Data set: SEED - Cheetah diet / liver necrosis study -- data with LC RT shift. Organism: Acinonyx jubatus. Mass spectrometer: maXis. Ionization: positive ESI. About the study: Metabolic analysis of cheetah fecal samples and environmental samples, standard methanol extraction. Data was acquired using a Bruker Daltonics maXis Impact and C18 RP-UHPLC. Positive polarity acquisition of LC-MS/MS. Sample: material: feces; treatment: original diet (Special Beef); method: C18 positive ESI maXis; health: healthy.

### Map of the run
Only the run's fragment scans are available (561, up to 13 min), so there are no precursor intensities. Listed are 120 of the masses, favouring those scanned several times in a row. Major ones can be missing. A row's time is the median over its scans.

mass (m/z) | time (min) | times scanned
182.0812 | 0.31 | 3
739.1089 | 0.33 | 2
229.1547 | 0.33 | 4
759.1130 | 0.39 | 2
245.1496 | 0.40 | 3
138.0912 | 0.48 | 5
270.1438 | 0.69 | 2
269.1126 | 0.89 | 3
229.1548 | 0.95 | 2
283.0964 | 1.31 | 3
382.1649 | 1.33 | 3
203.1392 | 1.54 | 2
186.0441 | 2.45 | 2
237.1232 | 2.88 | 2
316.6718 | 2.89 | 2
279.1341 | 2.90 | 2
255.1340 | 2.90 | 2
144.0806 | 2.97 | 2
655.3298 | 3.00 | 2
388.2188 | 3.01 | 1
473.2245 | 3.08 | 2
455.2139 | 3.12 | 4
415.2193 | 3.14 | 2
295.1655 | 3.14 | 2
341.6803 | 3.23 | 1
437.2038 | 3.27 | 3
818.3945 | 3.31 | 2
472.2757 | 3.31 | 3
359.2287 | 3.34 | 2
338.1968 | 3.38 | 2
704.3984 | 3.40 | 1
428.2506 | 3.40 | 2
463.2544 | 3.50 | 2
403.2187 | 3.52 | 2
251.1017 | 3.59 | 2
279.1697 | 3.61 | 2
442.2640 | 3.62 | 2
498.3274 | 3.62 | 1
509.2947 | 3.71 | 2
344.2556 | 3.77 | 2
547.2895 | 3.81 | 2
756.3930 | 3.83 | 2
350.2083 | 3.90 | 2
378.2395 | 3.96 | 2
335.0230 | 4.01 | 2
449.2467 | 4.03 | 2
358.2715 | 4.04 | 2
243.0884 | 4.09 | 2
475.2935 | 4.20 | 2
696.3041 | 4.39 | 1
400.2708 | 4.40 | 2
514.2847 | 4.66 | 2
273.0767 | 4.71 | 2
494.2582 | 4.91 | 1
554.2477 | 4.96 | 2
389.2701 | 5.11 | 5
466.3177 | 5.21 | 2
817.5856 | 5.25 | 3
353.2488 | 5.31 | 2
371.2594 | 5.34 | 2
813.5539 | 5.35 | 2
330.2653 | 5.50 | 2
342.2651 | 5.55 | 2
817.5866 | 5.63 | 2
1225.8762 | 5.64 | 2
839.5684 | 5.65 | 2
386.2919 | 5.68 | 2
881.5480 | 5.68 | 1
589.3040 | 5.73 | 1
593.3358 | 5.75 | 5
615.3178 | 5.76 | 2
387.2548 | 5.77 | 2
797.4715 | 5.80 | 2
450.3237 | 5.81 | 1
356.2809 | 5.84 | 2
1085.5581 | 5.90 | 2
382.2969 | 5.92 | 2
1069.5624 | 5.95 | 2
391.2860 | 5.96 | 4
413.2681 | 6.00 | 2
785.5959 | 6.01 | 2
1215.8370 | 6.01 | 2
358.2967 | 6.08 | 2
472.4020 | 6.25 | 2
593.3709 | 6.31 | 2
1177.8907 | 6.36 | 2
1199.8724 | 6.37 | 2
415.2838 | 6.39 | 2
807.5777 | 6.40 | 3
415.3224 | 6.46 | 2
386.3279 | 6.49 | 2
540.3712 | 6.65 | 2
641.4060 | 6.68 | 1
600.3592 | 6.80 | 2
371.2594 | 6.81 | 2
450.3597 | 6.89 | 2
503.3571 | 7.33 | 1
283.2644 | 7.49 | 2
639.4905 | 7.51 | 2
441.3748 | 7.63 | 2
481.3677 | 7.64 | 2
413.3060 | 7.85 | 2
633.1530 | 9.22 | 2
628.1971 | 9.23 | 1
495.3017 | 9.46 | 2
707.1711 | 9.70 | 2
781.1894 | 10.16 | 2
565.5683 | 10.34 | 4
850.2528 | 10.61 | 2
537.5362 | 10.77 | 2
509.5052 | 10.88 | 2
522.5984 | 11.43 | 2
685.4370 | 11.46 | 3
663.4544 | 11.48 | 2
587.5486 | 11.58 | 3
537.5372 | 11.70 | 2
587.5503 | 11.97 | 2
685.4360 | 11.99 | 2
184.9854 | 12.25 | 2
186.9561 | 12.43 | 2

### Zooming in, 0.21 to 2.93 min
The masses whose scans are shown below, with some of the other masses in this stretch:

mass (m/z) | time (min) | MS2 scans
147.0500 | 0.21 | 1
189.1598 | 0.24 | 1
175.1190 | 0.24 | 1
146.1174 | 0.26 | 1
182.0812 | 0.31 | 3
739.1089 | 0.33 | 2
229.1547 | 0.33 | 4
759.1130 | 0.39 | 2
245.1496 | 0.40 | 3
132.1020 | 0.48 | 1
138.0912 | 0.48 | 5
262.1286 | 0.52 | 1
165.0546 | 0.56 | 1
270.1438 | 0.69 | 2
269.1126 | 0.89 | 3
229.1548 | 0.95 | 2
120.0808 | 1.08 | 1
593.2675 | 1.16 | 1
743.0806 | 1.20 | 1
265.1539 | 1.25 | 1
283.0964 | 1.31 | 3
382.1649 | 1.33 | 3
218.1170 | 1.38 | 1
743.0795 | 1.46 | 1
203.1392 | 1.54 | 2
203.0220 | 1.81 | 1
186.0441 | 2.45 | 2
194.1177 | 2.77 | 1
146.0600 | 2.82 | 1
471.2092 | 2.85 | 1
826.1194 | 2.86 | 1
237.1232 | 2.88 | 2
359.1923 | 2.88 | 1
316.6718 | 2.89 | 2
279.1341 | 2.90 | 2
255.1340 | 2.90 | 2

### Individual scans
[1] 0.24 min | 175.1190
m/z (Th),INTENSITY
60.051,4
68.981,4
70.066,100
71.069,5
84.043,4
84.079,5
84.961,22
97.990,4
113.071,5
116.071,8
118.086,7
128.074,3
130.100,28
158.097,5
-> Likely Arginine, NC(N)=NCCCC(N)C(=O)O (C6H14N4O2, [M+H]+). Class: Carboxylic acids and derivatives.
Annotated peaks:
- 70.066 = C4H8N+
- 113.071 = C5H9N2O+
- 116.071 = C5H10NO2+ (*CCCC(N)C(=O)O)
- 118.086 = C5H12NO2+ (*CCCC(N)C(=O)O)
Chance of each structure for C6H14N4O2 [M+H]+:
- Arginine, NC(N)=NCCCC(N)C(=O)O: 0.82
- something else: 0.18

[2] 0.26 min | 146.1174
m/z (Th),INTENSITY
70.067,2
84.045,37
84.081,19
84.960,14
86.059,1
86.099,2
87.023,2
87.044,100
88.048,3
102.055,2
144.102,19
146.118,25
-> [M]+ of C7H16NO2; best candidate, uncertain: Acetylcholine, CC(=O)OCC[N+](C)(C)C.
Annotated peaks:
- 84.045 = C4H6NO+
- 84.081 = C5H10N+
- 87.044 = C4H7O2+
- 146.118 = C7H16NO2+ (precursor)
Chance of each structure for C7H16NO2 [M]+:
- Acetylcholine, CC(=O)OCC[N+](C)(C)C: 0.56
- Deoxycarnitine, C[N+](C)(C)CCCC(=O)O: 0.09
- something else: 0.35

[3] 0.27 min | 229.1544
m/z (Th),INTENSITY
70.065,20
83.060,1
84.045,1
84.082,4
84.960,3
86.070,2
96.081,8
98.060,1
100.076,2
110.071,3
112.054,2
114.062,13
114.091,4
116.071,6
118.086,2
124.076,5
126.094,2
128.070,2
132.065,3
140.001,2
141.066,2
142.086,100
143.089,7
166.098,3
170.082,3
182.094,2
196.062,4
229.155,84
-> [M]+ of C11H21N2O3; best candidate, uncertain: Tmap, CC(C(=O)N1CCCC1C(=O)[O-])[N+](C)(C)C. Class: Carboxylic acids and derivatives. This scan alone may not settle the call.
Annotated peaks:
- 70.065 = C4H8N+
- 84.082 = C5H10N+
- 96.081 = C6H10N+
- 114.091 = C6H12NO+
- 116.071 = C5H10NO2+
- 124.076 = C7H10NO+
- 142.086 = C7H12NO2+
- 229.155 = C11H21N2O3+ (precursor)
Chance of each structure for C11H20N2O3 [M]+:
- Tmap, CC(C(=O)N1CCCC1C(=O)[O-])[N+](C)(C)C: 0.65
- something else: 0.35

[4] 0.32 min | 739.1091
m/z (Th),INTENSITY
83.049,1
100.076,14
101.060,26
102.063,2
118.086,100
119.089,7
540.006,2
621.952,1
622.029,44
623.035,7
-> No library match. Formula: undetermined. Fragments with one fitting formula: 118.086 C5H12NO2+, 100.076 C5H10NO+.

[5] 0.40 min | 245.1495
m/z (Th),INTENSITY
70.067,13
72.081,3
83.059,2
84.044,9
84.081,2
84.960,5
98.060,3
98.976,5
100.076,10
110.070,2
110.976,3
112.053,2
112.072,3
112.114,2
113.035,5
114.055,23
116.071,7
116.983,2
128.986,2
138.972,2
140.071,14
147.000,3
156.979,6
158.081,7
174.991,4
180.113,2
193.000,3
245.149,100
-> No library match. Formula: undetermined. Fragments with one fitting formula: 116.071 C5H10NO2+, 113.035 C4H5N2O2+, 100.076 C5H10NO+, 98.060 C5H8NO+, 84.081 C5H10N+, 72.081 C4H10N+.

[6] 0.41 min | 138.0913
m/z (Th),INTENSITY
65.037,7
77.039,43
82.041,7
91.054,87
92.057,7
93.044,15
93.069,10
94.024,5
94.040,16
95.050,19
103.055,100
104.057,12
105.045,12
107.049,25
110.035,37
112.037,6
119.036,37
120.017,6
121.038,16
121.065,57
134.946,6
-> Composition C8H12NO+; not identified further. This scan alone may not settle the call.
Annotated peaks:
- 77.039 = C6H5+
- 91.054 = C7H7+
- 95.050 = C6H7O+
- 103.055 = C8H7+
- 107.049 = C7H7O+
- 121.065 = C8H9O+

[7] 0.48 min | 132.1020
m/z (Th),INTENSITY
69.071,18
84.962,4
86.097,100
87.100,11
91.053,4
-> C6H14NO2+; most likely C6H13NO2 as [M+H]+. No structure assigned. This scan alone may not settle the call.
Annotated peaks:
- 86.097 = C5H12N+
Chance of each structure for C6H13NO2 [M+H]+:
- Leucine, CC(C)CC(N)C(=O)O: 0.45
- Isoleucine, CCC(C)C(N)C(=O)O: 0.07
- something else: 0.48

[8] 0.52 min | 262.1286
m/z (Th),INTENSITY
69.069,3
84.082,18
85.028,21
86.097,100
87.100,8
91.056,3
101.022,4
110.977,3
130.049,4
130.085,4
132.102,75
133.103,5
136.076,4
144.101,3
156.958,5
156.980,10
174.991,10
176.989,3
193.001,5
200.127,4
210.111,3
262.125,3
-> A weak lead: CAR 4:1;O2, C11H19NO6, [M+H]+. This scan alone may not settle the call.
Annotated peaks:
- 84.082 = C5H10N+
- 85.028 = C4H5O2+
- 86.097 = C5H12N+
- 132.102 = C6H14NO2+

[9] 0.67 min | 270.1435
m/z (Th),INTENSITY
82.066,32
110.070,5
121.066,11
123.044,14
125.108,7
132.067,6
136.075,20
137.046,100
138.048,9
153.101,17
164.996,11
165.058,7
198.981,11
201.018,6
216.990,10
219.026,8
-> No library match. Formula: undetermined. Fragments with one fitting formula: 132.067 C5H10NO3+, 125.108 C7H13N2+.

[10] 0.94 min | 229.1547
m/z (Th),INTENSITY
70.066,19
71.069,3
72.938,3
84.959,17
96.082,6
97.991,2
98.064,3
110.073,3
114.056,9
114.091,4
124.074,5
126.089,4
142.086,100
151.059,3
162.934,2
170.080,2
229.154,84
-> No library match. Formula: undetermined. Fragments with one fitting formula: 114.056 C5H8NO2+, 70.066 C4H8N+.

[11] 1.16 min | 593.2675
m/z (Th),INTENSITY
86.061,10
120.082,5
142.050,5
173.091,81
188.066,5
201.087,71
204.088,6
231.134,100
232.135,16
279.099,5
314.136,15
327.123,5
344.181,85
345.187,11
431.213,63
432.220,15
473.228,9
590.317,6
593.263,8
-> C24H41N4O13+; most likely C24H40N4O13 as [M+H]+. No structure assigned. Class: Carboxylic acids and derivatives.
Annotated peaks:
- 120.082 = C8H10N+
- 142.050 = C6H8NO3+
- 201.087 = C8H13N2O4+
- 204.088 = C8H14NO5+
- 279.099 = C13H15N2O5+
- 314.136 = C13H20N3O6+
- 431.213 = C17H35O12+
- 432.220 = C15H34N3O11+
- 593.263 = C24H41N4O13+ (precursor)
Chance of each structure for C24H40N4O13 [M+H]+:
- CC(C)C(NC(=O)C1CC(O)CN1C(=O)C1CC(O)CN1C(=O)C(N)COC1OC(CO)C(O)C(O)C1O)C(=O)O (in silico): 0.14
- something else: 0.86

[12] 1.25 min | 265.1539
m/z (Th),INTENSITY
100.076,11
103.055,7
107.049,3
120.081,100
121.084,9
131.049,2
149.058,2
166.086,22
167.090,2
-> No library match. Formula: undetermined. Fragments with one fitting formula: 120.081 C8H10N+, 103.055 C8H7+, 100.076 C5H10NO+.

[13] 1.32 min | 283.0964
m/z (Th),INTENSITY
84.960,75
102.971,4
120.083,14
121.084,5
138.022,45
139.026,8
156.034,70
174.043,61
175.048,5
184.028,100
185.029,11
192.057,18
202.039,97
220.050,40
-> Likely calcium adduct ion: CaC11H19N2O4+.

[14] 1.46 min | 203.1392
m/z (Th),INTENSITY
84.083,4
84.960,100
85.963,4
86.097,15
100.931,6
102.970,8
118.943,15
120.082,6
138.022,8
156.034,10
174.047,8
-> Ion formula probably C9H19N2O3+. The call may need more than this one scan. Much of the strong signal is not assigned to this ion.

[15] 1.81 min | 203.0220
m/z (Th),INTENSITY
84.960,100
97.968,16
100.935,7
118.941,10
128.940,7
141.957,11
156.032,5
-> Reads as inorganic or metal-containing ion.

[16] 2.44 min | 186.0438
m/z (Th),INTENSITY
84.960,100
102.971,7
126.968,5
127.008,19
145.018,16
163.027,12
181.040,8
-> Likely calcium adduct ion: CaC6H12NO3+.

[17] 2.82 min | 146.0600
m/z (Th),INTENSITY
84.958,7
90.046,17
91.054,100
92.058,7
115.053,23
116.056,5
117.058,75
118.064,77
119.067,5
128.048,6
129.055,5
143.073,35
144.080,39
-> Ion formula probably C9H8NO+. This scan alone may not settle the call.
Annotated peaks:
- 90.046 = C7H6+•
- 91.054 = C7H7+
- 117.058 = C8H7N+•

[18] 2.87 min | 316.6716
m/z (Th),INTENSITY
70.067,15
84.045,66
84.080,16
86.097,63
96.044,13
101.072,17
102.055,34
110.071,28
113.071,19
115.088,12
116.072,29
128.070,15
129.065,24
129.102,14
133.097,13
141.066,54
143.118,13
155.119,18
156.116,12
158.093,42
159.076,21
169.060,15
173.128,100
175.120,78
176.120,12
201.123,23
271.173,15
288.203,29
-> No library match. Formula: undetermined. Fragments with one fitting formula: 115.088 C5H11N2O+, 113.071 C5H9N2O+, 102.055 C4H8NO2+, 86.097 C5H12N+, 84.080 C5H10N+, 84.045 C4H6NO+.

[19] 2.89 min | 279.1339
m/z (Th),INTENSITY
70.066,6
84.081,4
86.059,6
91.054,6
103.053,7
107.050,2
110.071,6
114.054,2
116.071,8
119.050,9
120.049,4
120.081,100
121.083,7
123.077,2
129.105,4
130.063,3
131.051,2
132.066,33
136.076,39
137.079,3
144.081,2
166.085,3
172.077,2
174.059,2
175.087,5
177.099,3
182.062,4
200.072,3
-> Tentatively tyrosyl-proline, NC(Cc1ccc(O)cc1)C(=O)N1CCCC1C(=O)O or a related isomer (C14H18N2O4, [M+H]+). Class: Carboxylic acids and derivatives.
Annotated peaks:
- 70.066 = C4H8N+
- 84.081 = C5H10N+
- 91.054 = C7H7+
- 116.071 = C5H10NO2+
- 119.050 = C8H7O+
- 120.081 = C8H10N+
- 132.066 = C5H10NO3+
- 136.076 = C8H10NO+
- 175.087 = C10H11N2O+

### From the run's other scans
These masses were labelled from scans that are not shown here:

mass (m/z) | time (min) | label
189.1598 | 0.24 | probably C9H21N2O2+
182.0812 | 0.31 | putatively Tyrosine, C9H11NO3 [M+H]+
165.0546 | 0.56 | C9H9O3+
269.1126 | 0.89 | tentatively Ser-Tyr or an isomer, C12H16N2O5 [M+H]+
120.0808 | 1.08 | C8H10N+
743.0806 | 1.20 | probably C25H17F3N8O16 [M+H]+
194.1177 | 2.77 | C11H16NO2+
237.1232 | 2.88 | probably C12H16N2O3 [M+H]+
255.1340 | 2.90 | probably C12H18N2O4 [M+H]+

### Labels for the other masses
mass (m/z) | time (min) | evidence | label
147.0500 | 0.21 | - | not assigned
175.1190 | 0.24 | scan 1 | likely Arginine, C6H14N4O2 [M+H]+
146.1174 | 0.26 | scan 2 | tentatively Acetylcholine, C7H16NO2 [M]+
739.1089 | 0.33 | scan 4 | not assigned
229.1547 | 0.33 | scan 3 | tentatively Tmap, C11H21N2O3 [M]+
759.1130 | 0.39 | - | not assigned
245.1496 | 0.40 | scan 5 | not assigned
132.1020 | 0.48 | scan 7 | probably C6H13NO2 [M+H]+
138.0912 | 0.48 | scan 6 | probably C8H12NO+
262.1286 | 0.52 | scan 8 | tentatively CAR 4:1;O2, C11H19NO6 [M+H]+
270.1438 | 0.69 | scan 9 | not assigned
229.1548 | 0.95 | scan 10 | not assigned
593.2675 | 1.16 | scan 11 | probably C24H40N4O13 [M+H]+
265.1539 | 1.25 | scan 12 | not assigned
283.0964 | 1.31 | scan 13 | probably a calcium adduct ion
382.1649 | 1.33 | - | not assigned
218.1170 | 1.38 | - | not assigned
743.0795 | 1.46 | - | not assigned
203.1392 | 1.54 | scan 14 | tentatively C9H19N2O3+ (the spectrum may be mixed)
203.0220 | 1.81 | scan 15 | probably an inorganic or metal-containing ion
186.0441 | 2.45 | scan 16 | probably a calcium adduct ion
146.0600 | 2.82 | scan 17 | tentatively C9H8NO+
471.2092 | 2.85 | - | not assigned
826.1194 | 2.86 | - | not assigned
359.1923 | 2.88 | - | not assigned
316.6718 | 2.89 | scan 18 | not assigned
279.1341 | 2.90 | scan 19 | tentatively tyrosyl-proline or an isomer, C14H18N2O4 [M+H]+